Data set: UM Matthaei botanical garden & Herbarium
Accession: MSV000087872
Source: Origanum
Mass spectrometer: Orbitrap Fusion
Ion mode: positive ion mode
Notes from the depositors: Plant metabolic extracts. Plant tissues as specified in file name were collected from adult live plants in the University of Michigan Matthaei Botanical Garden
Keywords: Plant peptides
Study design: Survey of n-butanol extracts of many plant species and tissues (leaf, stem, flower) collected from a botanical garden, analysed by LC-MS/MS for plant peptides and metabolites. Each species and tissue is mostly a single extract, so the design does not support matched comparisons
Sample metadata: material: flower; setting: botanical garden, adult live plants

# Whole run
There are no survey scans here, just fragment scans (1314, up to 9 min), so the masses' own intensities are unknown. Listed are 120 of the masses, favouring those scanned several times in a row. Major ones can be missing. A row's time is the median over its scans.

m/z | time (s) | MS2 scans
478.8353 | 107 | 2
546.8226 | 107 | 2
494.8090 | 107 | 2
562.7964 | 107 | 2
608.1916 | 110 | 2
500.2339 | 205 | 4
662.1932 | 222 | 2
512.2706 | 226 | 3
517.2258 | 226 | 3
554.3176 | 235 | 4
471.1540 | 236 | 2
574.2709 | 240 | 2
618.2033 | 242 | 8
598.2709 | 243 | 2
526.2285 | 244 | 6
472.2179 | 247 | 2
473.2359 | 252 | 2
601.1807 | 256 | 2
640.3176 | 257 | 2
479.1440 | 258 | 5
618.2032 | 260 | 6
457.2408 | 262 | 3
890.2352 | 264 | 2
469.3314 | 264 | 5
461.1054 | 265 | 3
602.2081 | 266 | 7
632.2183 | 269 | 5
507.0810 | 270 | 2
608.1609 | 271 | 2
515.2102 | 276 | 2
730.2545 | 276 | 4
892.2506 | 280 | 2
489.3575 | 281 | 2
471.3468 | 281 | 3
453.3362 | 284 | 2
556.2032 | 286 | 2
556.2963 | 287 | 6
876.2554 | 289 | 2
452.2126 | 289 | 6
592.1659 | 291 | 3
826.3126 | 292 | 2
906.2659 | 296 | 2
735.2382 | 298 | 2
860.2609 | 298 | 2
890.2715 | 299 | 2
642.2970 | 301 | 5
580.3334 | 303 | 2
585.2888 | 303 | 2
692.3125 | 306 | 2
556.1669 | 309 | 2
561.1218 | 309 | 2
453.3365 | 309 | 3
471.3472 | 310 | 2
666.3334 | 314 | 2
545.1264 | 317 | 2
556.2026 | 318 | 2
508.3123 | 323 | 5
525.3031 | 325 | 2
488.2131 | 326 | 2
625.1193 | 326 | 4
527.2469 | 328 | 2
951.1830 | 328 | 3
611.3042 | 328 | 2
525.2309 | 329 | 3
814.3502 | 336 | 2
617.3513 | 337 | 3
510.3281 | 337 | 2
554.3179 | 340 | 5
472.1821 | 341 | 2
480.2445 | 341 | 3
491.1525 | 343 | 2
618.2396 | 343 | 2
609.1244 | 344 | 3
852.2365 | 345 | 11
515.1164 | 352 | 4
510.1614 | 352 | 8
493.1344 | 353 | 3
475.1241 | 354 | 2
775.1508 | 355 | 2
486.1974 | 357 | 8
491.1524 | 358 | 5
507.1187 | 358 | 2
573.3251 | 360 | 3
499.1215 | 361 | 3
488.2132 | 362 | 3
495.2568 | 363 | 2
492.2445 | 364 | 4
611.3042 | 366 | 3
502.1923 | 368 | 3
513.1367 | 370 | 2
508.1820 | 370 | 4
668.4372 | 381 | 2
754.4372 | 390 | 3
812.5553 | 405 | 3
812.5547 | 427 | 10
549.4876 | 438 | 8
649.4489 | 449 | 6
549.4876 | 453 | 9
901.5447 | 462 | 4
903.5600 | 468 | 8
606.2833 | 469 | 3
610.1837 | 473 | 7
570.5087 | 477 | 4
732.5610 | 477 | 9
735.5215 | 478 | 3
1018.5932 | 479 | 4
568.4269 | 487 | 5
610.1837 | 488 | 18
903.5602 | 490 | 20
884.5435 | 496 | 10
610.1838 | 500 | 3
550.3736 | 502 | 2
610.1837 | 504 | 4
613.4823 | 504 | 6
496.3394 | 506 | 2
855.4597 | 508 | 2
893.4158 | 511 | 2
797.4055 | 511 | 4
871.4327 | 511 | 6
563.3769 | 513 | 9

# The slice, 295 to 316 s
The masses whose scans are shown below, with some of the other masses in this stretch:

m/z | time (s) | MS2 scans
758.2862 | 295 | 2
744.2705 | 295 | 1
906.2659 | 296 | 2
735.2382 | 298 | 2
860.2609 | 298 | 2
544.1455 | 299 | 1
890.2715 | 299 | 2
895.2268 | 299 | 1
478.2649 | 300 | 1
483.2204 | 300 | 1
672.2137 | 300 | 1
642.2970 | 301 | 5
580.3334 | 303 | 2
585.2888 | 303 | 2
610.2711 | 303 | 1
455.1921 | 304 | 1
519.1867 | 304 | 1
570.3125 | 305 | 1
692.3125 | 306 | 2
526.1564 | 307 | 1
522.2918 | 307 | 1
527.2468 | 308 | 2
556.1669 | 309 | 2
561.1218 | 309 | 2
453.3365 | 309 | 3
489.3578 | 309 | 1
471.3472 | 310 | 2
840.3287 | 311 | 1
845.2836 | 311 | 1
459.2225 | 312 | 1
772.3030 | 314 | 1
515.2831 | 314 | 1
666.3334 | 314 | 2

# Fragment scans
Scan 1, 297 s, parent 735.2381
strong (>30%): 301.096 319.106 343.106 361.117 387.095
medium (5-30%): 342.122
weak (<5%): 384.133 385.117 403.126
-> Ranked ion formulas (unconfirmed): C28H49O18P2+, score 0.26. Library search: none.

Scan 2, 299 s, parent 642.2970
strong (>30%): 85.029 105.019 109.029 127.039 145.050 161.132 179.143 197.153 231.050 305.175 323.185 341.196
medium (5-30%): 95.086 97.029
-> Ion C27H48NO16+, likely [M+NH4]+ of C27H44O16; structure open. (p = 0.98)

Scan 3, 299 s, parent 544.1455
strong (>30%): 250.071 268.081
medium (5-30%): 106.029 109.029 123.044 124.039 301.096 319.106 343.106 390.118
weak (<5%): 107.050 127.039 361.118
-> Ion C26H26NO12+, likely [M+H]+ of C26H25NO12; structure open. This scan alone may not settle the call. (p = 0.78)

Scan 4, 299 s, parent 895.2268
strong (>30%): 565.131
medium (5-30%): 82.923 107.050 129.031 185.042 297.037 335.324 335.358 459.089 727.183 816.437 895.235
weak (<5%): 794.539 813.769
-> Ion C41H44NaO21+, likely [M+Na]+ of C41H44O21; structure open. (p = 0.87) Class: Flavonoids. Another ion of the same compound would help confirm this.

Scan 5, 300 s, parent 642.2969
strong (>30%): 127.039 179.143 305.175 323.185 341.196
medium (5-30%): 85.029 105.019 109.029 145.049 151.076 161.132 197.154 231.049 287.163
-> Ion C27H48NO16+, likely [M+NH4]+ of C27H44O16; structure open. (p = 0.97)

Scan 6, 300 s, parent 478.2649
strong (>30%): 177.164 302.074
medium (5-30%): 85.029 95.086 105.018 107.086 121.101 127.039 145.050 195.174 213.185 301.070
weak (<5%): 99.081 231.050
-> Ion C22H40NO10+, likely [M+NH4]+ of C22H36O10; structure open. (p = 0.95)

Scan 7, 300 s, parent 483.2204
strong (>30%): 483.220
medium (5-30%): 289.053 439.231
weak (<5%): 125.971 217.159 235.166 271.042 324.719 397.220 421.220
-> Appears at about the same time as scan 6, and the two masses fit one molecule, C22H36O10, as [M+NH4]+ there and [M+Na]+ here. That would make the ion C22H36NaO10+.
Candidates for C22H36O10 [M+Na]+, with the chance of each:
- CC1=C(CCC(C)O)C(C)(C)CC(OC2OC(COC(=O)CC(=O)O)C(O)C(O)C2O)C1 (in silico), p=0.08
- CC(C=CC1C(C)CC(O)CC1(C)C)OC1OC(COC(=O)CC(=O)O)C(O)C(O)C1O (in silico), p=0.05
- none of these, p=0.87

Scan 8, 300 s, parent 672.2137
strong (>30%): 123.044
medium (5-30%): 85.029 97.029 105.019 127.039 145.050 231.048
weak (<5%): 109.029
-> Ion C29H38NO17+, likely [M+NH4]+ of C29H34O17; structure open. (p = 0.99) Class: Organooxygen compounds.

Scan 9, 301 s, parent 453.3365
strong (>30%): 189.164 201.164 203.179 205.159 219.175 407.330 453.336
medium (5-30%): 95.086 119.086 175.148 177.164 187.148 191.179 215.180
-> The ion is C30H45O3+. (p = 1.00) Class: Prenol lipids.

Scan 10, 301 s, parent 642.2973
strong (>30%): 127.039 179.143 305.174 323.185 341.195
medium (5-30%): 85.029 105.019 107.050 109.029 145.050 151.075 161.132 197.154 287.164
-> The ion is C27H48NO16+. (p = 0.98)

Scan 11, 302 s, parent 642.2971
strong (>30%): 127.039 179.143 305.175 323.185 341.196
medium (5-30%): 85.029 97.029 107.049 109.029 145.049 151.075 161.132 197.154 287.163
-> Ion C27H48NO16+, likely [M+NH4]+ of C27H44O16; structure open. (p = 0.97)

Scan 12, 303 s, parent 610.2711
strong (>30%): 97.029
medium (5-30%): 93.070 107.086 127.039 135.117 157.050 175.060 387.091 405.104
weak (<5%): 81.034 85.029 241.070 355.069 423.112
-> Ion C26H44NO15+, likely [M+NH4]+ of C26H40O15; structure open. (p = 0.99).
Candidates for C26H40O15 [M+NH4]+, with the chance of each:
- C=CC(C)(O)CCC=C(C)COC1OC(COC(=O)CC(=O)O)C(O)C(O)C1OC1OCC(O)(COC(C)=O)C1O (in silico), p=0.11
- none of these, p=0.89

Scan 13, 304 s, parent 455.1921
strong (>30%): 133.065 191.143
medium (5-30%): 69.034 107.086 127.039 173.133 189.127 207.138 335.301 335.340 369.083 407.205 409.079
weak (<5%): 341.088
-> Tentative composition C22H31O10+. (p = 0.51)

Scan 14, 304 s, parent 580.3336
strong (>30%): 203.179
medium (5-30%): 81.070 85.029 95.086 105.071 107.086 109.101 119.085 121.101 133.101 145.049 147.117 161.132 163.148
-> Ion C27H50NO12+, likely [M+NH4]+ of C27H46O12; structure open. (p = 0.97)

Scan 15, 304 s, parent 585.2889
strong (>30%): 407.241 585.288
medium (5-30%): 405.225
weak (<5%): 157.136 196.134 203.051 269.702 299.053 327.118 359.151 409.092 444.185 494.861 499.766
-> Comes out with scan 14, and the two masses fit one molecule, C27H46O12, as [M+NH4]+ there and [M+Na]+ here. The ion is then C27H46NaO12+.

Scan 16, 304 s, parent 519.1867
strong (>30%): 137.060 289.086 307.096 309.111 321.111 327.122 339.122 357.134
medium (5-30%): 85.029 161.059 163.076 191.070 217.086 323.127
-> The ion is C26H31O11+. (p = 0.98)

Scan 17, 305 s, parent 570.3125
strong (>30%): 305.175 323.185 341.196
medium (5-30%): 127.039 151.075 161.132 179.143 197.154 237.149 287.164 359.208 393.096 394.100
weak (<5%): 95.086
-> Tentative composition C25H48NO13+. Some main peaks are unassigned, so the spectrum may be mixed.

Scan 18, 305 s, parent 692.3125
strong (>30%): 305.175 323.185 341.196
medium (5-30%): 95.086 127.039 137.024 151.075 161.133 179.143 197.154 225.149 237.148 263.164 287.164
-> Ion C31H50NO16+, likely [M+NH4]+ of C31H46O16; structure open. (p = 0.84)

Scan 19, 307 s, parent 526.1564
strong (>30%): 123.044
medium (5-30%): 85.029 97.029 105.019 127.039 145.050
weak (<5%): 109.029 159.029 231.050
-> Level 4: C23H24O13 | [M+NH4]+.

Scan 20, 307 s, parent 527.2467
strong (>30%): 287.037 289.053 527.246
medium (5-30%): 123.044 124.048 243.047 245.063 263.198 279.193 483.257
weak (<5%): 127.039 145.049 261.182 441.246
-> Losses from the precursor: CO2 to 483.257. Ion C24H40NaO11+, likely [M+Na]+ of C24H40O11; structure open. (p = 0.87)

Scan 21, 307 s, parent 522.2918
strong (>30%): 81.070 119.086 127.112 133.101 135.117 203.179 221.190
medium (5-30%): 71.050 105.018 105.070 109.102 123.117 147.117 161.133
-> Comes out with scan 20, and the two masses fit one molecule, C24H40O11, as [M+Na]+ there and [M+NH4]+ here. So this ion is probably C24H44NO11+.

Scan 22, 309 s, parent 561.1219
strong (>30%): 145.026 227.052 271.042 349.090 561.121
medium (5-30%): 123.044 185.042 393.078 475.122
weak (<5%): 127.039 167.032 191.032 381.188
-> Ion C24H26NaO14+, likely [M+Na]+ of C24H26O14; structure open. (p = 0.99).
Candidates for C24H26O14 [M+Na]+, with the chance of each:
- COc1cc(C(=O)OCc2ccc(OC3OC(COC(=O)CC(=O)O)C(O)C(O)C3O)c(O)c2)ccc1O (in silico), p=0.10
- none of these, p=0.90

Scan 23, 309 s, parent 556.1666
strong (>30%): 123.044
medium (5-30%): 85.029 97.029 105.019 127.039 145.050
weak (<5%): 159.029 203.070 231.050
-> Appears at about the same time as scan 22, and together they fit one molecule, C24H26O14, as [M+Na]+ there and [M+NH4]+ here. That would make the ion C24H30NO14+.

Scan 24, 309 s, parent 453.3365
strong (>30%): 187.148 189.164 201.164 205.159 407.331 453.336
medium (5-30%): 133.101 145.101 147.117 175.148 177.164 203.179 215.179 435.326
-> The ion is C30H45O3+. (p = 1.00) Class: Prenol lipids.

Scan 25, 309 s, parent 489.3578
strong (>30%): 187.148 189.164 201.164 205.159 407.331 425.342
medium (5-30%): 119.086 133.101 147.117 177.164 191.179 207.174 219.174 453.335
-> [M+H]+ of C30H48O5: euscaphic acid, CC1CCC2(C(=O)O)CCC3(C)C(=CCC4C5(C)CC(O)C(O)C(C)(C)C5CCC43C)C2C1(C)O, or an isomer much like it. (p = 0.91).
Candidates for C30H48O5 [M+H]+, with the chance of each:
- euscaphic acid, CC1CCC2(C(=O)O)CCC3(C)C(=CCC4C5(C)CC(O)C(O)C(C)(C)C5CCC43C)C2C1(C)O, p=0.24
- arjunic acid, CC1(C)CCC2(C(=O)O)CCC3(C)C(=CCC4C5(C)CC(O)C(O)C(C)(C)C5CCC43C)C2C1O, p=0.07
- CC(C(=O)O)C1(O)CCC2C3=CCC4C5(C)CC(O)C(O)C(C)(C)C5CCC4(C)C3(C)CCC21C, p=0.04
- CC1(C)CCC2(C(=O)O)CCC3(C)C(=CCC4C5(C)CC(O)C(O)C(C)(C)C5CCC43C)C2(O)C1, p=0.04
- none of these, p=0.61

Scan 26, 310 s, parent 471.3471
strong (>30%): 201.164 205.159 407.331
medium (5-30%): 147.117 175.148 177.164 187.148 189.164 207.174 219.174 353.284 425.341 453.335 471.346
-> Appears at about the same time as scan 25, and together they fit one molecule, C30H48O5, as [M+H]+ there and [M+H-H2O]+ here. The ion is then C30H47O4+.

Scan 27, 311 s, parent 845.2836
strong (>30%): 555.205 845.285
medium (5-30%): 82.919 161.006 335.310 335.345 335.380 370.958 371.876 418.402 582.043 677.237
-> Ion C39H50NaO19+, likely [M+Na]+ of C39H50O19; structure open. Another ion of the same compound would help confirm this. (p = 0.89)

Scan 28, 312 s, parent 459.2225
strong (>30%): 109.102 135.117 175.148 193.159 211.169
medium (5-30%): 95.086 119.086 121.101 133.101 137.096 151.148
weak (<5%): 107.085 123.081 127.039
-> Losses from the precursor: C12H20O10 to 135.117. [M+H]+ of C22H34O10; a weak lead is CC1=CC(=O)CC(C)(C)C1CCC(C)OC1OC(COC(=O)CC(=O)O)C(O)C(O)C1O or something close to it. (p = 0.70) Class: Fatty Acyls.

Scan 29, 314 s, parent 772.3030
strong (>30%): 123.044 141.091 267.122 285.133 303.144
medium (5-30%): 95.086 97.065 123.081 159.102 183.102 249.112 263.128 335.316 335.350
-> Ion C35H50NO18+, likely [M+NH4]+ of C35H46O18; structure open. (p = 0.86) Class: Tannins.

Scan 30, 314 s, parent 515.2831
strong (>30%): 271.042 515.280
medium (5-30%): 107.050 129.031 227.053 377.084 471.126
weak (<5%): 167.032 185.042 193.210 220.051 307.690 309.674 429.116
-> Fragments with one fitting formula: 107.050 C7H7O+. Ranked ion formulas (unconfirmed): C24H44NaO10+, score 0.27. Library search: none.

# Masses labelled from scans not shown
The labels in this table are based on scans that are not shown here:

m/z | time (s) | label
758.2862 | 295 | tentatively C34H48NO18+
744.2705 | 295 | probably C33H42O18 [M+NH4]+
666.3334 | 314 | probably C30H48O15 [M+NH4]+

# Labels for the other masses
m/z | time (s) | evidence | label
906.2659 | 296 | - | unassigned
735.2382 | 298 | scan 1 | unassigned
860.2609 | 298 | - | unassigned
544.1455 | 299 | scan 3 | probably C26H25NO12 [M+H]+
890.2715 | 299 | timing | probably [M+NH4]+ of the molecule that gives 895.2268 (C41H44O21)
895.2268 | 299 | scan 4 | probably C41H44O21 [M+Na]+
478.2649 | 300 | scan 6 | probably C22H36O10 [M+NH4]+
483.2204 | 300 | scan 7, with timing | probably [M+Na]+ of the molecule that gives 478.2649 (C22H36O10)
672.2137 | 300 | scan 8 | probably C29H34O17 [M+NH4]+
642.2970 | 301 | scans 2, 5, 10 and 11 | probably C27H44O16 [M+NH4]+
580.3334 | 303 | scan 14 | probably C27H46O12 [M+NH4]+
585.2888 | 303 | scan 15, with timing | probably [M+Na]+ of the molecule that gives 580.3334 (C27H46O12)
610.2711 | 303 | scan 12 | probably C26H40O15 [M+NH4]+
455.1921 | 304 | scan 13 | tentatively C22H31O10+
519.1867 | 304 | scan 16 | C26H31O11+
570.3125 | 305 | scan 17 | tentatively C25H48NO13+ (the spectrum may be mixed)
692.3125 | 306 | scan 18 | probably C31H46O16 [M+NH4]+
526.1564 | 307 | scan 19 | probably C23H24O13 [M+NH4]+
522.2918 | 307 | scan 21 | probably C24H40O11 [M+NH4]+
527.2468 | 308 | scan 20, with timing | probably [M+Na]+ of the molecule that gives 522.2918 (C24H40O11)
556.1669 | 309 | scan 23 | probably C24H26O14 [M+NH4]+
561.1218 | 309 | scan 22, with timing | probably [M+Na]+ of the molecule that gives 556.1669 (C24H26O14)
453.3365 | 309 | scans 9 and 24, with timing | probably [M+H-2H2O]+ of the molecule that gives 489.3578 (euscaphic acid or an isomer)
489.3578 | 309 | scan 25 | euscaphic acid or an isomer, C30H48O5 [M+H]+
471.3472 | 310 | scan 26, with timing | probably [M+H-H2O]+ of the molecule that gives 489.3578 (euscaphic acid or an isomer)
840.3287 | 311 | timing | probably [M+NH4]+ of the molecule that gives 845.2836 (C39H50O19)
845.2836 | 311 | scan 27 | probably C39H50O19 [M+Na]+
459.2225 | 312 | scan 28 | tentatively CC1=CC(=O)CC(C)(C)C1CCC(C)OC1OC(COC(=O)CC(=O)O)C(O)C(O)C1O or an isomer, C22H34O10 [M+H]+
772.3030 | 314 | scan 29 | probably C35H46O18 [M+NH4]+
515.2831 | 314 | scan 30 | unassigned

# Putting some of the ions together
- At 299 s, 2 masses probably come from one molecule, C41H44O21: 895.2268 [M+Na]+ and 890.2715 [M+NH4]+.
- At 300 s, 2 masses probably come from one molecule, C22H36O10: 478.2649 [M+NH4]+ and 483.2204 [M+Na]+.
- At 303 s, 2 masses probably come from one molecule, C27H46O12: 580.3334 [M+NH4]+ and 585.2888 [M+Na]+.
- At 307 s, 2 masses probably come from one molecule, C24H40O11: 522.2918 [M+NH4]+ and 527.2468 [M+Na]+.
- At 309 s, 2 masses probably come from one molecule, C24H26O14: 556.1669 [M+NH4]+ and 561.1218 [M+Na]+.
- At 309 s, 3 masses probably come from one molecule, euscaphic acid or an isomer (C30H48O5): 489.3578 [M+H]+, 471.3472 [M+H-H2O]+ and 453.3365 [M+H-2H2O]+.
- At 311 s, 2 masses probably come from one molecule, C39H50O19: 845.2836 [M+Na]+ and 840.3287 [M+NH4]+.